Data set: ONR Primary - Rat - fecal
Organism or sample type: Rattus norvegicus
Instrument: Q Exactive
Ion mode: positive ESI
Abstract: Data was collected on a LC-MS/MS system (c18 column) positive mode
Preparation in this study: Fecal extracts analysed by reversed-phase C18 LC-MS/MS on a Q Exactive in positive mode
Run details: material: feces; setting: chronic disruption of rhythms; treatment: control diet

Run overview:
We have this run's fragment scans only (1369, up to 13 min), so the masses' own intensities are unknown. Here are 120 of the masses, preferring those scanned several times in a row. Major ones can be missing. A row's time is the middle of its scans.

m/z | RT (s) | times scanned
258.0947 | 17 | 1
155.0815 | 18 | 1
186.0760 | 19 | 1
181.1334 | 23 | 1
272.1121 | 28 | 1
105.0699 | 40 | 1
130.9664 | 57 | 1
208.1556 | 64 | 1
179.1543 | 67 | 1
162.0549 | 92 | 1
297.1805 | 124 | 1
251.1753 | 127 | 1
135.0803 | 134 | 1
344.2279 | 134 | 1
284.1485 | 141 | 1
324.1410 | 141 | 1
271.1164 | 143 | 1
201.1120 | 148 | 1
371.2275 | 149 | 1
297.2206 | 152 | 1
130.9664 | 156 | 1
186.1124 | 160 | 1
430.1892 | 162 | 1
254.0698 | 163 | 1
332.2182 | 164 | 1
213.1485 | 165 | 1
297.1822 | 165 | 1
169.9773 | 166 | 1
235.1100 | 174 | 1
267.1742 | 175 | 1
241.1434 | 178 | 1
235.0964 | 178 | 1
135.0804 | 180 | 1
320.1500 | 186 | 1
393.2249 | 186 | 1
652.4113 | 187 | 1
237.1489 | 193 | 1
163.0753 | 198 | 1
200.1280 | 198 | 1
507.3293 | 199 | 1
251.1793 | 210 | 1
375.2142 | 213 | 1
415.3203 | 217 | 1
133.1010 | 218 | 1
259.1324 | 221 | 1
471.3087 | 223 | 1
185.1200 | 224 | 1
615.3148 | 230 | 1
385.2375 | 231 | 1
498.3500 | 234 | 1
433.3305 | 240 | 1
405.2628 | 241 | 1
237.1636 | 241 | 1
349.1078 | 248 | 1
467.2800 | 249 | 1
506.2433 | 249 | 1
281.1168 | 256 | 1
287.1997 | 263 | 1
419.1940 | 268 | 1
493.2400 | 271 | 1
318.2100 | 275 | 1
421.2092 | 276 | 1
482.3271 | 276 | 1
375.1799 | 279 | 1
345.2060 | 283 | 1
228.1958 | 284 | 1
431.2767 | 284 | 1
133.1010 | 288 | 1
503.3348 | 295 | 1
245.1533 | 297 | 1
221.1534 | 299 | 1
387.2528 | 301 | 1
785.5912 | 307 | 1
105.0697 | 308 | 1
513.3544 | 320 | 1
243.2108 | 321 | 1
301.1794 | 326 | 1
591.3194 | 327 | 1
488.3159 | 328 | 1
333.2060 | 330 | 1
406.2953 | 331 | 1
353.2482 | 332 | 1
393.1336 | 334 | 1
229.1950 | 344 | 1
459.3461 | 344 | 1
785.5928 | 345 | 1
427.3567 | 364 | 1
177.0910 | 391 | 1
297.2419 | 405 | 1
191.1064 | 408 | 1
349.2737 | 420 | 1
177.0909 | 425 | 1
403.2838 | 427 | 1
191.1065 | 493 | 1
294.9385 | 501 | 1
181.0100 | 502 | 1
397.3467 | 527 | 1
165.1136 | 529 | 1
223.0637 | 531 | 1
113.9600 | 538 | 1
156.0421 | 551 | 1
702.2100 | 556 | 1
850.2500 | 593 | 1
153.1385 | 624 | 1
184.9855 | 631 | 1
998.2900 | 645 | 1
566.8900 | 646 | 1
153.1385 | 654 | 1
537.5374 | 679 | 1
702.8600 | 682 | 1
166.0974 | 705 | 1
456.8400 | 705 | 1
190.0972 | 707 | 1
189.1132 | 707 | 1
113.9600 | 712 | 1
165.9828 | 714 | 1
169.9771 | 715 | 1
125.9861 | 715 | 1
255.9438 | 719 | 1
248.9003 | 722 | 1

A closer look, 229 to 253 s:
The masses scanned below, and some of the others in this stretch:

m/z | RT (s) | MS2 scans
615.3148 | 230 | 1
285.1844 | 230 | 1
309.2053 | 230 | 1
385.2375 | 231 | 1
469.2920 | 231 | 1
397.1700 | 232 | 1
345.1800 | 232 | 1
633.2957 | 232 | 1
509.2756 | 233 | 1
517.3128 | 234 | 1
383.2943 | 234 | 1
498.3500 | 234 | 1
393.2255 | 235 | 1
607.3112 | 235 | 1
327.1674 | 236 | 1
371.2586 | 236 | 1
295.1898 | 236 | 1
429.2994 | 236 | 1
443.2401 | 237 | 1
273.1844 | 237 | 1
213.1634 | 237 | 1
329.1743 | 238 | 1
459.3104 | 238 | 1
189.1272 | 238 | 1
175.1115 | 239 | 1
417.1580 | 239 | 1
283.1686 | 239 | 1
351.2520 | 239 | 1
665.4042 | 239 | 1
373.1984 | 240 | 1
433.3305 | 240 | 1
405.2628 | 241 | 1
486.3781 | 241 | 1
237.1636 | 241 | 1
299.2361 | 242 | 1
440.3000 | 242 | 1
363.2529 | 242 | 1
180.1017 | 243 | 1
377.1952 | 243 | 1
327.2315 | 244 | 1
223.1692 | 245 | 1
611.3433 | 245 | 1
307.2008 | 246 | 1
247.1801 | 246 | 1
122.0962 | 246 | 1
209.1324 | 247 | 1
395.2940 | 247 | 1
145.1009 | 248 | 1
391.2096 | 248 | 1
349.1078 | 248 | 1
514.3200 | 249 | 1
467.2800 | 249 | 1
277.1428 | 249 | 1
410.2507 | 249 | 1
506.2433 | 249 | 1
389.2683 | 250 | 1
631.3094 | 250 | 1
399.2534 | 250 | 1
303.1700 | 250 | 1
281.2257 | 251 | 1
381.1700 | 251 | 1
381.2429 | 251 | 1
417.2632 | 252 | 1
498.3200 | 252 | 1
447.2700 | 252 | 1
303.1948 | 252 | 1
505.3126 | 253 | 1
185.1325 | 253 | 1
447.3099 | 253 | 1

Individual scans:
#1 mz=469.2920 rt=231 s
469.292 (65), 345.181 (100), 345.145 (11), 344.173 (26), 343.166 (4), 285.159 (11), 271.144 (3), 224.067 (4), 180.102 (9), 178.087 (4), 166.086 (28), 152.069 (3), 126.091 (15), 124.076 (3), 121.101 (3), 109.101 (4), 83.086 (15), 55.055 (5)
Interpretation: Tentative composition C27H42NaO5+. This ion alone may not settle the call. Much of the strong signal is not assigned to this ion.

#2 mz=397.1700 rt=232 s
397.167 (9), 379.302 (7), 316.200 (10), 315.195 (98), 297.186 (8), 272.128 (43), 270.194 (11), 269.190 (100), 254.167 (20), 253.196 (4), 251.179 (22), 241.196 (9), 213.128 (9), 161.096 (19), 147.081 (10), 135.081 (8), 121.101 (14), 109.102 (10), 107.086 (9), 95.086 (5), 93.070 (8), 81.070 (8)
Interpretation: By mass alone: 135.081 C9H11O+, 121.101 C9H13+, 109.102 C8H13+, 107.086 C8H11+, 93.070 C7H9+, 81.070 C6H9+. Formula: undetermined. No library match.

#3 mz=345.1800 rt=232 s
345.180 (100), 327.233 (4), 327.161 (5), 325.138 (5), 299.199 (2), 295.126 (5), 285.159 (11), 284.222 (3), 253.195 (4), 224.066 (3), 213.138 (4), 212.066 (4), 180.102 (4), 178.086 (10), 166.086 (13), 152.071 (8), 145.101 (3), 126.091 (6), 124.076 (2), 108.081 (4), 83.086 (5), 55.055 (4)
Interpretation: Tentative composition C19H25N2O4+. The call may need more than this one scan.
Fragment ions: 55.055 C4H7+; 83.086 C6H11+; 108.081 C7H10N+; 124.076 C7H10NO+; 126.091 C7H12NO+; 145.101 C11H13+; 152.071 C8H10NO2+; 166.086 C9H12NO2+; 178.086 C10H12NO2+; 180.102 C10H14NO2+; 213.138 C14H17N2+; 285.159 C17H21N2O2+; 345.180 C19H25N2O4+ (precursor)

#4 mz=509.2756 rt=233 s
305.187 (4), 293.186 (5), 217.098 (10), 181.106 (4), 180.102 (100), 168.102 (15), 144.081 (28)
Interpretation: By mass alone: 144.081 C10H10N+. Ranked ion formulas (unconfirmed): C28H37N4O5+ 0.24. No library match.

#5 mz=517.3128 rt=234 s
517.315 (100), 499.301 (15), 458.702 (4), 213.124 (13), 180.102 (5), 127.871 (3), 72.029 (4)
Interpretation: Tentative composition C28H46NaO7+. This scan alone may not settle the call.

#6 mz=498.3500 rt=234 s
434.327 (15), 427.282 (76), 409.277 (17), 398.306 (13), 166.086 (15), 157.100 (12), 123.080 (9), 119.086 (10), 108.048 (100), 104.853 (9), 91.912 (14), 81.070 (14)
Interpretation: By mass alone: 119.086 C9H11+, 81.070 C6H9+. Formula: undetermined. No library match.

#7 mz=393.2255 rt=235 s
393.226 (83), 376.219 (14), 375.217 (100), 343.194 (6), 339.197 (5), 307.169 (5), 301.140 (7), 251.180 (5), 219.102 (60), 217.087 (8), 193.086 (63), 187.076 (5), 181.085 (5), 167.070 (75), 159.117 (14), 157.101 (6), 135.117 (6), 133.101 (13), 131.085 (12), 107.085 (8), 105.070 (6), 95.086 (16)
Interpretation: Tentative composition C20H34NaO6+. This scan alone may not settle the call.
Fragment ions: 95.086 C7H11+; 105.070 C8H9+; 107.085 C8H11+; 131.085 C10H11+; 133.101 C10H13+; 135.117 C10H15+; 157.101 C12H13+; 159.117 C12H15+; 167.070 C9H11O3+; 181.085 C10H13O3+; 187.076 C12H11O2+; 193.086 C11H13O3+; 251.180 C19H23+; 393.226 C20H34NaO6+ (precursor)

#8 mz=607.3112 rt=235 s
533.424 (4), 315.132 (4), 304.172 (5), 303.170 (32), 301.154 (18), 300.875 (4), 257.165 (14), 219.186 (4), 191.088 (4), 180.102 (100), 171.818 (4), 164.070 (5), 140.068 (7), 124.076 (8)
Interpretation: Likely formula C33H42N4O7 ([M+H]+, ion C33H43N4O7+).
Fragment ions: 124.076 C7H10NO+; 164.070 C9H10NO2+; 180.102 C10H14NO2+; 257.165 C16H21N2O+; 301.154 C17H21N2O3+; 303.170 C17H23N2O3+

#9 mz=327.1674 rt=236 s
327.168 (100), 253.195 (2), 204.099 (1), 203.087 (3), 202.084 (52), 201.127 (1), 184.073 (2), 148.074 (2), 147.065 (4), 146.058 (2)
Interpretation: Tentative composition C17H24N2NaO3+.
Fragment ions: 202.084 C10H13NNaO2+; 327.168 C17H24N2NaO3+ (precursor)

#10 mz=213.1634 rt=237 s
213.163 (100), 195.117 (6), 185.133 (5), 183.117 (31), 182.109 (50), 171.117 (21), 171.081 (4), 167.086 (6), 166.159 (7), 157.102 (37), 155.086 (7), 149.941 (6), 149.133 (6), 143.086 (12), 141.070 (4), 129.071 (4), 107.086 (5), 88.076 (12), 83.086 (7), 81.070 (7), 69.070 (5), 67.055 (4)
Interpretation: Composition C16H21+; not identified further.
Fragment ions: 67.055 C5H7+; 69.070 C5H9+; 81.070 C6H9+; 83.086 C6H11+; 107.086 C8H11+; 141.070 C11H9+; 143.086 C11H11+; 149.133 C11H17+; 155.086 C12H11+; 157.102 C12H13+; 171.117 C13H15+; 183.117 C14H15+; 185.133 C14H17+; 213.163 C16H21+ (precursor)

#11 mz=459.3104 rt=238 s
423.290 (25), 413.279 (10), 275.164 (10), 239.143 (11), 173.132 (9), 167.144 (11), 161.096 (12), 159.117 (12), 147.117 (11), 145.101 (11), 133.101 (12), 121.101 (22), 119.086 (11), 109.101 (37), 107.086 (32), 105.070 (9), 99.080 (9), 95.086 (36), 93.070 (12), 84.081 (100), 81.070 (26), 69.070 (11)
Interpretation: Losses from the precursor: 2 H2O to 423.290. By mass alone: 173.132 C13H17+, 159.117 C12H15+, 147.117 C11H15+, 145.101 C11H13+, 133.101 C10H13+, 121.101 C9H13+, 119.086 C9H11+, 109.101 C8H13+, 107.086 C8H11+, 105.070 C8H9+, 95.086 C7H11+, 93.070 C7H9+, 84.081 C5H10N+, 81.070 C6H9+, 69.070 C5H9+. Formula: undetermined. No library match.

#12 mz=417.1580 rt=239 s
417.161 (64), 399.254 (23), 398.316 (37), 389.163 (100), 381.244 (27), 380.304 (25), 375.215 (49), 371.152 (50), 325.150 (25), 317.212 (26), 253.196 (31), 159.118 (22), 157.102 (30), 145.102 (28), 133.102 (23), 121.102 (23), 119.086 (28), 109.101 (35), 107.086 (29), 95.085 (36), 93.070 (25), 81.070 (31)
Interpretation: Losses from the precursor: CO to 389.163, CH2O2 to 371.152. By mass alone: 159.118 C12H15+, 157.102 C12H13+, 145.102 C11H13+, 133.102 C10H13+, 121.102 C9H13+, 119.086 C9H11+, 109.101 C8H13+, 107.086 C8H11+, 95.085 C7H11+, 93.070 C7H9+, 81.070 C6H9+. Formula: undetermined. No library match.

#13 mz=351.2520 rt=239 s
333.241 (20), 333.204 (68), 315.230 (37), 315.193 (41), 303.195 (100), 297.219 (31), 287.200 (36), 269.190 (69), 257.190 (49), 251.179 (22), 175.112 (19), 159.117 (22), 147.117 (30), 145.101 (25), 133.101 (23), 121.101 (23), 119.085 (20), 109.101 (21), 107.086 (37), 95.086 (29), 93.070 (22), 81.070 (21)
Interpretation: Tentative composition C21H35O4+.
Chance of each structure for C21H34O4 [M+H]+: 3alpha,20alpha,21-Trihydroxy-5beta-pregnane-11-one, CC12CC(=O)C3C(CCC4CC(O)CCC43C)C1CCC2C(O)CO (13%); Pregnanetriolone, CC(O)C1(O)CCC2C3CCC4CC(O)CCC4(C)C3C(=O)CC21C (6%); none of these (81%)
Fragment ions: 81.070 C6H9+; 93.070 C7H9+; 95.086 C7H11+; 107.086 C8H11+; 109.101 C8H13+; 119.085 C9H11+; 121.101 C9H13+; 133.101 C10H13+; 145.101 C11H13+; 147.117 C11H15+; 159.117 C12H15+; 175.112 C12H15O+; 251.179 C19H23+; 257.190 C18H25O+; 269.190 C19H25O+; 287.200 C19H27O2+; 303.195 C19H27O3+; 333.241 C21H33O3+

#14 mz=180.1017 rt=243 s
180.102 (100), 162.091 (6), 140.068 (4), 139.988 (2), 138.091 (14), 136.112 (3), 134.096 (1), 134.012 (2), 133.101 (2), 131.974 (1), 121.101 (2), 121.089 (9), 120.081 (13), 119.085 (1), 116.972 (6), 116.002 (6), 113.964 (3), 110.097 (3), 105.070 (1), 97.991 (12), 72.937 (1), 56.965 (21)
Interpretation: Composition C10H14NO2+; not identified further. This scan alone may not settle the call.

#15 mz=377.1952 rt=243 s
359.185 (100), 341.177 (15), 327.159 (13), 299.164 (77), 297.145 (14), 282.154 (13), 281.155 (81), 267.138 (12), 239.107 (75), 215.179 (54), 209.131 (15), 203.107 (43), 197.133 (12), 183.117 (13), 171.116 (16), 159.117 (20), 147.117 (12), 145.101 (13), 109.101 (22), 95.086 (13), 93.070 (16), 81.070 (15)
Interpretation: Losses from the precursor: H2O to 359.185, C6H12O6 to 197.133. By mass alone: 159.117 C12H15+, 147.117 C11H15+, 145.101 C11H13+, 109.101 C8H13+, 95.086 C7H11+, 93.070 C7H9+, 81.070 C6H9+. Formula: undetermined. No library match.

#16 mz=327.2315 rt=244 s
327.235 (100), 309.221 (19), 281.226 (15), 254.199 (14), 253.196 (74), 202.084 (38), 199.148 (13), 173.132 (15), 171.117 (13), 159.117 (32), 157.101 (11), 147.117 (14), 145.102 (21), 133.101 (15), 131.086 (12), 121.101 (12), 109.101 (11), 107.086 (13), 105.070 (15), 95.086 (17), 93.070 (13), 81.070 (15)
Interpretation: Losses from the precursor: H2O to 309.221, CH2O2 to 281.226. By mass alone: 173.132 C13H17+, 171.117 C13H15+, 159.117 C12H15+, 157.101 C12H13+, 147.117 C11H15+, 145.102 C11H13+, 133.101 C10H13+, 131.086 C10H11+, 121.101 C9H13+, 109.101 C8H13+, 107.086 C8H11+, 105.070 C8H9+, 95.086 C7H11+, 93.070 C7H9+, 81.070 C6H9+. Formula: undetermined. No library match.

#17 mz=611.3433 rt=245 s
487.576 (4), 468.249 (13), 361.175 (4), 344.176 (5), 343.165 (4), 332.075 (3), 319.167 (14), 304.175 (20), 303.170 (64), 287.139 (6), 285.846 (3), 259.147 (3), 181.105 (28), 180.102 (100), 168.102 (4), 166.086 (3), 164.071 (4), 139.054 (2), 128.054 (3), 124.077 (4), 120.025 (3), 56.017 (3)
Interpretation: Likely formula C33H46N4O7 ([M+H]+, ion C33H47N4O7+). Class: Tetrapyrroles and derivatives. This scan alone may not settle the call.
Fragment ions: 124.077 C7H10NO+; 164.071 C9H10NO2+; 180.102 C10H14NO2+; 287.139 C16H19N2O3+; 303.170 C17H23N2O3+; 319.167 C17H23N2O4+; 343.165 C19H23N2O4+; 344.176 C22H22N3O+; 468.249 C26H34N3O5+

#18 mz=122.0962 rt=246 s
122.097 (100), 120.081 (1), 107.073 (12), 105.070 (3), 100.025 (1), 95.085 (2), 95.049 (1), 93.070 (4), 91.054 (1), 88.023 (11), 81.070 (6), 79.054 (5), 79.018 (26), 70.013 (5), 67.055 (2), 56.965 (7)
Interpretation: Likely formula C8H11N ([M+H]+, ion C8H12N+).

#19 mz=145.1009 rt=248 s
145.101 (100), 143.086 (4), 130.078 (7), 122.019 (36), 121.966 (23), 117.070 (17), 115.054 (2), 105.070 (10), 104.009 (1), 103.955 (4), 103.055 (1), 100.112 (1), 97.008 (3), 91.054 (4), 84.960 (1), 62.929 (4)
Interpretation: Composition C11H13+; not identified further. This scan alone may not settle the call.

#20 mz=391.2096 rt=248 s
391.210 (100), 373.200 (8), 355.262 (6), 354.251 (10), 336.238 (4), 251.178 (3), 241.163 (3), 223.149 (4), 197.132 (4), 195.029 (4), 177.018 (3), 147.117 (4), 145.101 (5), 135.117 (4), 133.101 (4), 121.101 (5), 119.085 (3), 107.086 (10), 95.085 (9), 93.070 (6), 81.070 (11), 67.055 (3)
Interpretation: Likely formula C20H32O6 ([M+Na]+, ion C20H32NaO6+). This scan alone may not settle the call.
Fragment ions: 67.055 C5H7+; 81.070 C6H9+; 93.070 C7H9+; 95.085 C7H11+; 107.086 C8H11+; 119.085 C9H11+; 121.101 C9H13+; 133.101 C10H13+; 135.117 C10H15+; 145.101 C11H13+; 147.117 C11H15+; 177.018 C9H5O4+; 195.029 C9H7O5+; 197.132 C15H17+; 223.149 C17H19+; 373.200 C20H30NaO5+; 391.210 C20H32NaO6+ (precursor)

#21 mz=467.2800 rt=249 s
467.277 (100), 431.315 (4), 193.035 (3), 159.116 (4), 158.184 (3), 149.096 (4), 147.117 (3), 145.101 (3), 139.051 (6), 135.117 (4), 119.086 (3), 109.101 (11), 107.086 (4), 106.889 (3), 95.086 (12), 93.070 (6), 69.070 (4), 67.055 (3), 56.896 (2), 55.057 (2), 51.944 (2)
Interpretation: By mass alone: 159.116 C12H15+, 149.096 C10H13O+, 147.117 C11H15+, 145.101 C11H13+, 139.051 C6H7N2O2+, 135.117 C10H15+, 119.086 C9H11+, 109.101 C8H13+, 107.086 C8H11+, 95.086 C7H11+, 93.070 C7H9+, 69.070 C5H9+, 67.055 C5H7+. Formula: undetermined. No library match.

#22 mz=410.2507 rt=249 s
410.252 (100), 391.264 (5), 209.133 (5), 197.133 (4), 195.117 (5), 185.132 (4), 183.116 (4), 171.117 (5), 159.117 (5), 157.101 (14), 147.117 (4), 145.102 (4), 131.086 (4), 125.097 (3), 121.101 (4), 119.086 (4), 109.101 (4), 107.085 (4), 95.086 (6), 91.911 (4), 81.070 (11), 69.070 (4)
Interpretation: By mass alone: 171.117 C13H15+, 159.117 C12H15+, 157.101 C12H13+, 147.117 C11H15+, 145.102 C11H13+, 131.086 C10H11+, 125.097 C8H13O+, 121.101 C9H13+, 119.086 C9H11+, 109.101 C8H13+, 107.085 C8H11+, 95.086 C7H11+, 81.070 C6H9+, 69.070 C5H9+. Ranked ion formulas (unconfirmed): C26H36NOS+ 0.20. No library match.

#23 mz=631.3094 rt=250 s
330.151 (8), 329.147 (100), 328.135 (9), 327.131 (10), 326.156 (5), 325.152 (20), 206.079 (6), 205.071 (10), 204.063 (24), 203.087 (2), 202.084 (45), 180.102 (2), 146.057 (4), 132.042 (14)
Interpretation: Tentative composition C33H44N4NaO7+.
Chance of each structure for C33H44N4O7 [M+Na]+: CCC1=C(C)C(Cc2[nH]c(Cc3[nH]c(CC4NC(=O)C(C)=C4CCO)c(C)c3CCC(=O)O)c(CCC(=O)O)c2C)NC1=O (25%); none of these (75%)
Fragment ions: 132.042 C6H7NNaO+; 146.057 C7H9NNaO+; 202.084 C10H13NNaO2+; 204.063 C9H11NNaO3+; 206.079 C9H13NNaO3+; 328.135 C22H18NO2+

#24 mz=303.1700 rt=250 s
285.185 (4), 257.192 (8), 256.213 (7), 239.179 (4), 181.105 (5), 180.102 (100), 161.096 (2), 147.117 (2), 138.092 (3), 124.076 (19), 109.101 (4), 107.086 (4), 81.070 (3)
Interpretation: Tentative composition C17H23N2O3+.
Fragment ions: 107.086 C8H11+; 124.076 C7H10NO+; 180.102 C10H14NO2+

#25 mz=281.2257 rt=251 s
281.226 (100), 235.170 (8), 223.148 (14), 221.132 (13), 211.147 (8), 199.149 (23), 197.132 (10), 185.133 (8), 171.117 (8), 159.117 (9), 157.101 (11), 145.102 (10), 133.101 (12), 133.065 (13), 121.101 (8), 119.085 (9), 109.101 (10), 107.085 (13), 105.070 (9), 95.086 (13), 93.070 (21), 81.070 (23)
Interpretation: Tentative composition C21H29+.
Fragment ions: 81.070 C6H9+; 93.070 C7H9+; 95.086 C7H11+; 105.070 C8H9+; 107.085 C8H11+; 109.101 C8H13+; 119.085 C9H11+; 121.101 C9H13+; 133.101 C10H13+; 145.102 C11H13+; 157.101 C12H13+; 159.117 C12H15+; 171.117 C13H15+; 185.133 C14H17+; 197.132 C15H17+; 199.149 C15H19+; 223.148 C17H19+; 281.226 C21H29+ (precursor)

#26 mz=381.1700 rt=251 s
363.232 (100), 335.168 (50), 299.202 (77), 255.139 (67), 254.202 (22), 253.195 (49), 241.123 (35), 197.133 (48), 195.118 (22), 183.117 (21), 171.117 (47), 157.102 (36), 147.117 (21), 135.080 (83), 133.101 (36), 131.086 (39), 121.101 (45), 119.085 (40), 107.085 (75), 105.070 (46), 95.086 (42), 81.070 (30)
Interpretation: By mass alone: 171.117 C13H15+, 157.102 C12H13+, 147.117 C11H15+, 133.101 C10H13+, 131.086 C10H11+, 121.101 C9H13+, 119.085 C9H11+, 107.085 C8H11+, 105.070 C8H9+, 95.086 C7H11+, 81.070 C6H9+. Formula: undetermined. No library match.

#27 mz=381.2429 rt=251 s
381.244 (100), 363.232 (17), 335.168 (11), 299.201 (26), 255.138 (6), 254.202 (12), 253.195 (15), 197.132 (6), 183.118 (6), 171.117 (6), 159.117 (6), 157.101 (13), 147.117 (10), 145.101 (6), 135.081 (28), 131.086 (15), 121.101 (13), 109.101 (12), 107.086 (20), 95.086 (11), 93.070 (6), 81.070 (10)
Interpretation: Tentative composition C25H33O3+.
Fragment ions: 81.070 C6H9+; 93.070 C7H9+; 95.086 C7H11+; 107.086 C8H11+; 109.101 C8H13+; 121.101 C9H13+; 131.086 C10H11+; 135.081 C9H11O+; 145.101 C11H13+; 147.117 C11H15+; 157.101 C12H13+; 159.117 C12H15+; 171.117 C13H15+; 183.118 C14H15+; 197.132 C15H17+; 253.195 C19H25+; 254.202 C19H26+•; 255.138 C17H19O2+; 299.201 C20H27O2+; 363.232 C25H31O2+; 381.244 C25H33O3+ (precursor)

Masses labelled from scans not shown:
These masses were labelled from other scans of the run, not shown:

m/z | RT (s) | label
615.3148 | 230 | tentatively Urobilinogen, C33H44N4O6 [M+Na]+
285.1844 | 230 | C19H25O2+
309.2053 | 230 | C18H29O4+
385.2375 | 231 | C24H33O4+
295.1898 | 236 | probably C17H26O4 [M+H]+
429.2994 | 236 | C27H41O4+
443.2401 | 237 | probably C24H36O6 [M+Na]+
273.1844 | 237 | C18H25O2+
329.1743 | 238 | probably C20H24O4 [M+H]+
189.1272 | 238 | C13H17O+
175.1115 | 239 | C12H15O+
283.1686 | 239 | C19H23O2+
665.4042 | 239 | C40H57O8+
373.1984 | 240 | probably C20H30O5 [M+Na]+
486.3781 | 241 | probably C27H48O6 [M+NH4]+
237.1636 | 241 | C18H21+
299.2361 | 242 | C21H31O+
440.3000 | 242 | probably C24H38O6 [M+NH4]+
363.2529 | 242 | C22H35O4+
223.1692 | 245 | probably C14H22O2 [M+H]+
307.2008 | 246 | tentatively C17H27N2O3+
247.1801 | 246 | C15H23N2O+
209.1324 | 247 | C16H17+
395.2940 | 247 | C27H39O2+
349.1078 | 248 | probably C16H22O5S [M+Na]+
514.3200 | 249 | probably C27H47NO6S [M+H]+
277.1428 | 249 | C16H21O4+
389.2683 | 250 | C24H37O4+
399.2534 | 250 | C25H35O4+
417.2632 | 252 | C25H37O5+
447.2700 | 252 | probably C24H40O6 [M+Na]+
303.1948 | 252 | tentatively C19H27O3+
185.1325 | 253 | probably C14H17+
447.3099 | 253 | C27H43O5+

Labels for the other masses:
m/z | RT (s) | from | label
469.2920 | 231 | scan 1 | tentatively C27H42NaO5+ (the spectrum may be mixed)
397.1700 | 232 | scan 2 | unassigned
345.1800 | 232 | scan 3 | tentatively C19H25N2O4+
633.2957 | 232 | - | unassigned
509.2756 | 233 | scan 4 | unassigned
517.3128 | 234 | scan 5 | tentatively C28H46NaO7+
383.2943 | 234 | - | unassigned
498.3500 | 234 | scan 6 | unassigned
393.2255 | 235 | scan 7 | tentatively C20H34NaO6+
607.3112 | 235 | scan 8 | probably C33H42N4O7 [M+H]+
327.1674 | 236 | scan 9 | tentatively C17H24N2NaO3+
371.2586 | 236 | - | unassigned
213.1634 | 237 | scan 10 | C16H21+
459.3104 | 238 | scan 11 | unassigned
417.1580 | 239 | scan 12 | unassigned
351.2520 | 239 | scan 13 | tentatively C21H35O4+
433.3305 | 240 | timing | probably [M+H-2H2O]+ of the molecule that gives 486.3781 (C27H48O6)
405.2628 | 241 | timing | probably [M+H-H2O]+ of the molecule that gives 440.3000 (C24H38O6)
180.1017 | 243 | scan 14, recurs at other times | probably C10H14NO2+ (perhaps background, or a peak's tail)
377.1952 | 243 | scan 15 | unassigned
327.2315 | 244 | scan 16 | unassigned
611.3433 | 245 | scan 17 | probably C33H46N4O7 [M+H]+
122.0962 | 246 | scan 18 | probably C8H11N [M+H]+
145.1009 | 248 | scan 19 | probably C11H13+
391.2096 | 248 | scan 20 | probably C20H32O6 [M+Na]+
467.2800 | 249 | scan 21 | unassigned
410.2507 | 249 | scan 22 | unassigned
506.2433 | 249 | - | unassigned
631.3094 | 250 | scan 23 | tentatively C33H44N4NaO7+
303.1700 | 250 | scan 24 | tentatively C17H23N2O3+
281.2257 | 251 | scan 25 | tentatively C21H29+
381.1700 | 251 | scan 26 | unassigned
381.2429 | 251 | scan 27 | tentatively C25H33O3+
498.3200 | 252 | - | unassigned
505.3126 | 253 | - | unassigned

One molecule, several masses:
- At 241 s, 2 masses probably come from one molecule, C27H48O6: 486.3781 [M+NH4]+ and 433.3305 [M+H-2H2O]+.
- At 242 s, 2 masses probably come from one molecule, C24H38O6: 440.3000 [M+NH4]+ and 405.2628 [M+H-H2O]+.